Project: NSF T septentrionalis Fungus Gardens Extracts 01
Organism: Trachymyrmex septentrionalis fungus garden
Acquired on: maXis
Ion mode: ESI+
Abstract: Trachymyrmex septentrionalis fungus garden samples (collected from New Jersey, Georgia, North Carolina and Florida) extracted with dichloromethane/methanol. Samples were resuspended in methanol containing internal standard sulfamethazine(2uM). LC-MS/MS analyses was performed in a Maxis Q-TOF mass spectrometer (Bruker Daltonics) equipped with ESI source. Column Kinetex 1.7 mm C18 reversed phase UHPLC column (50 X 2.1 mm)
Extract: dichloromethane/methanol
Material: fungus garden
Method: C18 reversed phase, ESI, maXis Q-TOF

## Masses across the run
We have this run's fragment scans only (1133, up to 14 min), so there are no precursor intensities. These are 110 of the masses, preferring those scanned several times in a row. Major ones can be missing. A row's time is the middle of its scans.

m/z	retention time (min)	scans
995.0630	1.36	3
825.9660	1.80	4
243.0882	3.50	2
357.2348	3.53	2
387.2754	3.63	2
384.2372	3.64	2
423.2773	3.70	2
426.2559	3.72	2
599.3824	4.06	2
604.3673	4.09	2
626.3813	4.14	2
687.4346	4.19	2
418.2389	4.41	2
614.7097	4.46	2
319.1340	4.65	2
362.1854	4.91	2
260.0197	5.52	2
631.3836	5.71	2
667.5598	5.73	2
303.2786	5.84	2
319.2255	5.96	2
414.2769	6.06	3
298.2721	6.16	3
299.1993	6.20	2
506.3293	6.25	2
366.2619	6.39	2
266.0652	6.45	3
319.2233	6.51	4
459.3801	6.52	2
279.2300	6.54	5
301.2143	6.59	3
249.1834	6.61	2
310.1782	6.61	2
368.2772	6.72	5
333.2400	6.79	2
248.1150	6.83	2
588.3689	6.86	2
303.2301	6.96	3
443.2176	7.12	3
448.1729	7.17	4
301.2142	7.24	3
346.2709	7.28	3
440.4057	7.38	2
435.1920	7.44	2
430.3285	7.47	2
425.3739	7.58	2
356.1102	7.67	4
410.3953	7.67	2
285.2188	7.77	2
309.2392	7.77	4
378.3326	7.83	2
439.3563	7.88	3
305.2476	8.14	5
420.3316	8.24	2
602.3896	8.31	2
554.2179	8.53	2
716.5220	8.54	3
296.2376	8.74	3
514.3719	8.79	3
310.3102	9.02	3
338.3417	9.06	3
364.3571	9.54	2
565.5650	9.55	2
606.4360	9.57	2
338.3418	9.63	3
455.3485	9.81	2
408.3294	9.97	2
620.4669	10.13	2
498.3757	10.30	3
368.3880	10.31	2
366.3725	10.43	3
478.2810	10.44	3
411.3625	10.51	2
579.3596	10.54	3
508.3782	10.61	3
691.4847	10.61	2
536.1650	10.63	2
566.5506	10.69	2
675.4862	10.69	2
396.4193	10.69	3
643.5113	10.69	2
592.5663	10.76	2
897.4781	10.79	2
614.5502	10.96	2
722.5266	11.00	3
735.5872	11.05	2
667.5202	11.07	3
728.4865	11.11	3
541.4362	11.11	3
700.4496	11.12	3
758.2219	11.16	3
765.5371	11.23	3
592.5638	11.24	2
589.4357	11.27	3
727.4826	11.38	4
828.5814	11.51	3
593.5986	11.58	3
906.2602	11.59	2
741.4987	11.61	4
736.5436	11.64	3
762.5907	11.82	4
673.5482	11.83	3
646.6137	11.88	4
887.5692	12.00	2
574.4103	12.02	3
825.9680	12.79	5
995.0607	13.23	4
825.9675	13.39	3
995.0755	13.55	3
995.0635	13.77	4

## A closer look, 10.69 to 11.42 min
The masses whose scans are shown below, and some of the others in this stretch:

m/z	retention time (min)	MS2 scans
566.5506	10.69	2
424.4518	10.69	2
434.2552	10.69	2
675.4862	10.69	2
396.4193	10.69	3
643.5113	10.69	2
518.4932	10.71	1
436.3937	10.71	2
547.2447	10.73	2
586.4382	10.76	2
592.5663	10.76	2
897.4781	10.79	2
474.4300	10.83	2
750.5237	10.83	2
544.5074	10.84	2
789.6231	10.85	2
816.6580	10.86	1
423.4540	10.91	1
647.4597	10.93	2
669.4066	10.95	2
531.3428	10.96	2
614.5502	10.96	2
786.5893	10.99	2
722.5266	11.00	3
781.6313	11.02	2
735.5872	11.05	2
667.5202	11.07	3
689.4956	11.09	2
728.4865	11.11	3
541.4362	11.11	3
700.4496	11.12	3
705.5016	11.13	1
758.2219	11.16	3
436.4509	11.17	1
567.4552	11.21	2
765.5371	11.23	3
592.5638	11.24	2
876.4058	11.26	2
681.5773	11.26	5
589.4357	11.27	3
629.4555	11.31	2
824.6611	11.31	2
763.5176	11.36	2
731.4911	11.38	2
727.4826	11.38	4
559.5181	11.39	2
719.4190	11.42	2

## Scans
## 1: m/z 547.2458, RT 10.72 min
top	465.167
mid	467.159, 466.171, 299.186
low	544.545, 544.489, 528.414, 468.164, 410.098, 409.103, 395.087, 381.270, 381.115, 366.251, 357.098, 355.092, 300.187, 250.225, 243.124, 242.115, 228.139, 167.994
Best ion formula, uncertain: C31H36ClN4O3+.
Peak formulas, by exact mass:
- 243.124 C13H15N4O+
- 299.186 C17H23N4O+
- 465.167 C25H26ClN4O3+ (loss of C6H10)

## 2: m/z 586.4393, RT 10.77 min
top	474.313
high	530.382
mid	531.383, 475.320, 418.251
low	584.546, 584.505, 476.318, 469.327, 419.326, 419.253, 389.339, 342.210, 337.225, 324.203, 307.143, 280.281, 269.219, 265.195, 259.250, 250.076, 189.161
C36H61NO3P+; most likely C36H60NO3P as [M+H]+. No structure assigned. Class: Benzene and substituted derivatives.
Peak formulas, by exact mass:
- 418.251 C24H37NO3P+ (loss of C12H24)
- 474.313 C28H45NO3P+ (loss of C8H16)
- 475.320 C28H46NO3P+•
Possible structures for C36H60NO3P [M+H]+ (probability):
- CCCCN(CCCC)P(=O)(Oc1ccc(C(C)(C)C)cc1C(C)(C)C)Oc1ccc(C(C)(C)C)cc1C(C)(C)C (in silico) 0.11
- CC(C)(C)c1cc(C(C)(C)C)c(OP(N)(=O)Oc2c(C(C)(C)C)cc(C(C)(C)C)cc2C(C)(C)C)c(C(C)(C)C)c1 (in silico) 0.03
- not listed 0.86

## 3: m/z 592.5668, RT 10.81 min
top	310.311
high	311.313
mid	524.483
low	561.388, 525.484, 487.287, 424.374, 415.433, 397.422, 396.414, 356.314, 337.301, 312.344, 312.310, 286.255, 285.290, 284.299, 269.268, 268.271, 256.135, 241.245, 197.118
Best ion formula, uncertain: C38H74NO3+.
Peak formulas, by exact mass:
- 310.311 C20H40NO+
Possible structures for C38H73NO3 [M+H]+ (probability):
- 2-(octadecanoylamino)ethyl (Z)-octadec-9-enoate, CCCCCCCCC=CCCCCCCCC(=O)OCCNC(=O)CCCCCCCCCCCCCCCCC 0.13
- not listed 0.87

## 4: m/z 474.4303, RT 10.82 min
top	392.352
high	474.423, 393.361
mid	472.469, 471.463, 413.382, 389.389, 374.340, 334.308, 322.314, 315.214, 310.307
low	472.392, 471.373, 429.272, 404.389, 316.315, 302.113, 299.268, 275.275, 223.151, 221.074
Best ion formula, uncertain: C31H56NO2+.
Peak formulas, by exact mass:
- 374.340 C25H44NO+ (loss of C6H12O)
- 392.352 C25H46NO2+ (loss of C6H10)
- 404.389 C27H50NO+ (loss of C4H6O)

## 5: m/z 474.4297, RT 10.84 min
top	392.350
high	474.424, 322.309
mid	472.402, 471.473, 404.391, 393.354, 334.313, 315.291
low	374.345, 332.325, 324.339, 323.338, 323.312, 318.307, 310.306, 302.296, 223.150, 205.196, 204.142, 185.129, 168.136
Ranked ion formulas (unconfirmed): C31H56NO2+, score 0.37. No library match.

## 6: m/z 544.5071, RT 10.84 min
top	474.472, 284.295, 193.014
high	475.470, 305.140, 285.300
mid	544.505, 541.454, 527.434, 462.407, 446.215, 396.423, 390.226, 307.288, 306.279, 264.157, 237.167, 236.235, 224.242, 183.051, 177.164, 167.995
Best ion formula, uncertain: C36H66NO2+. A better scan would help confirm this.

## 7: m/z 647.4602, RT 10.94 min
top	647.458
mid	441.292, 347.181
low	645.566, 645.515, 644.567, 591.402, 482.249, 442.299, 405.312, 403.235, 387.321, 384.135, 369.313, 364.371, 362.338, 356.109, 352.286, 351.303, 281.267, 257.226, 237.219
Ion formula C42H64O3P+; adduct and structure open. A better scan would help confirm this.

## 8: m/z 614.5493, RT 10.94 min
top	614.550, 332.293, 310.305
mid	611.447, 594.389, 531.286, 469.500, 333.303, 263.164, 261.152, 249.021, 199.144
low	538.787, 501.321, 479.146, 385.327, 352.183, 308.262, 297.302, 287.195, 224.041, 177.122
Best ion formula, uncertain: C38H73NNaO3+. This ion alone may not settle the call.

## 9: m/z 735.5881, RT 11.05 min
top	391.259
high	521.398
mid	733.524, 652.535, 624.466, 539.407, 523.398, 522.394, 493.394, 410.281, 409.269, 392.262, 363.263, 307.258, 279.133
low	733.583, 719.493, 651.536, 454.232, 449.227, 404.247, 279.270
Best ion formula, uncertain: C43H79N2O7+.
Peak formulas, by exact mass:
- 279.133 C14H19N2O4+
- 307.258 C15H35N2O4+
- 363.263 C21H35N2O3+
- 391.259 C22H35N2O4+
- 409.269 C22H37N2O5+
- 523.398 C31H55O6+
- 539.407 C30H55N2O6+ (loss of C13H24O)
- 652.535 C38H72N2O6+•

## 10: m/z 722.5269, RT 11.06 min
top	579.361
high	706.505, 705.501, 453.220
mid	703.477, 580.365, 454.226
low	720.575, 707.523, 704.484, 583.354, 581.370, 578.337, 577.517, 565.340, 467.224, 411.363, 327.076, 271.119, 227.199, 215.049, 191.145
Neutral losses: NH3 to 705.501. No confident formula. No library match.

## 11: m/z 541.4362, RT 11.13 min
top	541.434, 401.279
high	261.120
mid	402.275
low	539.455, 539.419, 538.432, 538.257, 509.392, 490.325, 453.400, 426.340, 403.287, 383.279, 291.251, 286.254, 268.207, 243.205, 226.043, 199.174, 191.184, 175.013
Best ion formula, uncertain: C30H63NaO4P+. A better scan would help confirm this.
Peak formulas, by exact mass:
- 175.013 C4H9NaO4P+
- 401.279 C20H43NaO4P+ (loss of C10H20)
- 541.434 C30H63NaO4P+ precursor

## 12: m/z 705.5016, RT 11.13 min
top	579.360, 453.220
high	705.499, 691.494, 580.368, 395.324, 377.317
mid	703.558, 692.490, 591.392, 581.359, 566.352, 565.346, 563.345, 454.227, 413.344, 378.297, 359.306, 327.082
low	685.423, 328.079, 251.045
Best ion formula, uncertain: C45H70O4P+. A better scan would help confirm this.
Peak formulas, by exact mass:
- 377.317 C21H46O3P+
- 453.220 C27H34O4P+
- 454.227 C27H35O4P+•
- 565.346 C35H50O4P+ (loss of C10H20)
- 566.352 C35H51O4P+•
- 579.360 C36H52O4P+ (loss of C9H18)
- 580.368 C36H53O4P+•
- 692.490 C44H69O4P+•
- 705.499 C45H70O4P+ precursor
Possible structures for C45H69O4P [M+H]+ (probability):
- tris(4-nonylphenyl) phosphate, CCCCCCCCCc1ccc(OP(=O)(Oc2ccc(CCCCCCCCC)cc2)Oc2ccc(CCCCCCCCC)cc2)cc1 0.05
- tris(2-nonylphenyl) phosphate, CCCCCCCCCc1ccccc1OP(=O)(Oc1ccccc1CCCCCCCCC)Oc1ccccc1CCCCCCCCC 0.05
- not listed 0.90

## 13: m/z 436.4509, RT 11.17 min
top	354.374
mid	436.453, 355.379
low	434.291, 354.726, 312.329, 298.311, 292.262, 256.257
Ion formula C29H58NO+; adduct and structure open.
Peak formulas, by exact mass:
- 298.311 C19H40NO+ (loss of C10H18)
- 354.374 C23H48NO+ (loss of C6H10)
- 436.453 C29H58NO+ precursor
Possible structures for C29H57NO [M+H]+ (probability):
- N-cyclohexyl-N-methyldocosanamide, CCCCCCCCCCCCCCCCCCCCCC(=O)N(C)C1CCCCC1 0.10
- CCCCCCCCCCCCCCCCCCCCCCC(=O)NC1CCCCC1 (in silico) 0.08
- not listed 0.82

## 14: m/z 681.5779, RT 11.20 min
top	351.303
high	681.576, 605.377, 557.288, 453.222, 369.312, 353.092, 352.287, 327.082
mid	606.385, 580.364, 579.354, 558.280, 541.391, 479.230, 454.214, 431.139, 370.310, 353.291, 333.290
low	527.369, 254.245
Best ion formula, uncertain: C40H77N2O6+.

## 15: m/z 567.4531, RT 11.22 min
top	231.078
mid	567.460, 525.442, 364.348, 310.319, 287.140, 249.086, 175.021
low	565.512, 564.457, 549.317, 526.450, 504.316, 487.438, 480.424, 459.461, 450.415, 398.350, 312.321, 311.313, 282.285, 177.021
Best ion formula, uncertain: C36H64KO2+. This ion alone may not settle the call.
Peak formulas, by exact mass:
- 231.078 C12H16KO2+
- 287.140 C16H24KO2+
- 525.442 C34H62KO+ (loss of C2H2O)

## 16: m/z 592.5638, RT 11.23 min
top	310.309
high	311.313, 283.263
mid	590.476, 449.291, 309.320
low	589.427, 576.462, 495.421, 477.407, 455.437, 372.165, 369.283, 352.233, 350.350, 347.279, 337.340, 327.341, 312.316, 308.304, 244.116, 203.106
Tentatively the lipid Cer 38:1;O3 (C38H75NO4, [M+H-H2O]+). A better scan would help confirm this.
Peak formulas, by exact mass:
- 283.263 C18H35O2+
- 310.309 C20H40NO+

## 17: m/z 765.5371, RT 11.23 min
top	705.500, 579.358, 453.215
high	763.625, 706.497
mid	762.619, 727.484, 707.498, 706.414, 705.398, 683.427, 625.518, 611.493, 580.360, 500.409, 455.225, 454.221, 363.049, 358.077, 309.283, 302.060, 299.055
Best ion formula, uncertain: C42H79NaO8P+. This ion alone may not settle the call. Some main peaks are unassigned, so the spectrum may be mixed.

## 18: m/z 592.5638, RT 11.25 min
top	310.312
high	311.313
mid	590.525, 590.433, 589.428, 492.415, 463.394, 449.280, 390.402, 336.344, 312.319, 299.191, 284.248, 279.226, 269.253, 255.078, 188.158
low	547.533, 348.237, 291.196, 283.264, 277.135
Best ion formula, uncertain: C38H74NO3+. A better scan would help confirm this. Some main peaks are unassigned, so the spectrum may be mixed.

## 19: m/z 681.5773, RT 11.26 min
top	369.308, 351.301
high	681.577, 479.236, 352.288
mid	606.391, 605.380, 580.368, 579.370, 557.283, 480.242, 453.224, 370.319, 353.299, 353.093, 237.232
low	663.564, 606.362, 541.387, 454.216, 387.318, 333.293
Best ion formula, uncertain: C40H77N2O6+.

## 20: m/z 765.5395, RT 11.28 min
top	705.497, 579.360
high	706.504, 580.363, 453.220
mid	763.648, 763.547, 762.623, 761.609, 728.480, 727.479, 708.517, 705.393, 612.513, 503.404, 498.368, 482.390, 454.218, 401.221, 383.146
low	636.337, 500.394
Ion formula C42H79NaO8P+; adduct and structure open. This ion alone may not settle the call. Some main peaks are unassigned, so the spectrum may be mixed.

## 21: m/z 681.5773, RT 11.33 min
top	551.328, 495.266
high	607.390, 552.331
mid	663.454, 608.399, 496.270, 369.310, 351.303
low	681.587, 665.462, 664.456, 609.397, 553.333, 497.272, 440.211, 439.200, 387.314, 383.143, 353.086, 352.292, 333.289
Best ion formula, uncertain: C40H77N2O6+. A better scan would help confirm this. Some main peaks are unassigned, so the spectrum may be mixed.

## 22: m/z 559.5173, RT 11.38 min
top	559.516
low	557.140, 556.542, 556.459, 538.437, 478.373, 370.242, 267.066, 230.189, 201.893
Best ion formula, uncertain: C34H68N2NaO2+. This ion alone may not settle the call.

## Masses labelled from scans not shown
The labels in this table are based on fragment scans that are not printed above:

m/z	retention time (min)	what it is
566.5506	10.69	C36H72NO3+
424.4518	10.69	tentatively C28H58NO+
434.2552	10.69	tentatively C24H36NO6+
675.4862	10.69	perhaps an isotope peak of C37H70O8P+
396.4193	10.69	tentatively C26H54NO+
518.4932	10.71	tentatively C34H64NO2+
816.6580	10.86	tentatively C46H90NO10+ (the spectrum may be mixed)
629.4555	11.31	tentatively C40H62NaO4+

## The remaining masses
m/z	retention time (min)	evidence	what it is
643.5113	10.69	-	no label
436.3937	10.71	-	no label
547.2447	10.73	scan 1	tentatively C31H36ClN4O3+
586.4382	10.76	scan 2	probably C36H60NO3P [M+H]+
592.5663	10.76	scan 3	tentatively C38H74NO3+
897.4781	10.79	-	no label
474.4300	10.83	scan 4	tentatively C31H56NO2+
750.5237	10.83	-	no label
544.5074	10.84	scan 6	tentatively C36H66NO2+
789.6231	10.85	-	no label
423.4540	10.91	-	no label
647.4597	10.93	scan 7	probably C42H64O3P+
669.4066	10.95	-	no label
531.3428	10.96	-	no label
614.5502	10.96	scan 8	tentatively C38H73NNaO3+
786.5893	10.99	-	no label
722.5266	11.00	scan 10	no label
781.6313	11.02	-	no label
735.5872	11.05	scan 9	tentatively C43H79N2O7+
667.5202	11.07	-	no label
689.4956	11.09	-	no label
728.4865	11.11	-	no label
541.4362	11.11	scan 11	tentatively C30H63NaO4P+
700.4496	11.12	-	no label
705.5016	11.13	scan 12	tentatively C45H70O4P+
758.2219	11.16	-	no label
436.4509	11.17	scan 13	C29H58NO+
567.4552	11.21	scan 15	tentatively C36H64KO2+
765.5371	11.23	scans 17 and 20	tentatively C42H79NaO8P+ (the spectrum may be mixed)
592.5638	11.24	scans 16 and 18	tentatively Cer 38:1;O3, C38H75NO4 [M+H-H2O]+
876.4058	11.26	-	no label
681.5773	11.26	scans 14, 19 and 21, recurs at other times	tentatively C40H77N2O6+ (perhaps background, or a peak's tail)
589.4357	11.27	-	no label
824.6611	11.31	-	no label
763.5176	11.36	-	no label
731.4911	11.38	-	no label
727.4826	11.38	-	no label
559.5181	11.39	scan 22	tentatively C34H68N2NaO2+
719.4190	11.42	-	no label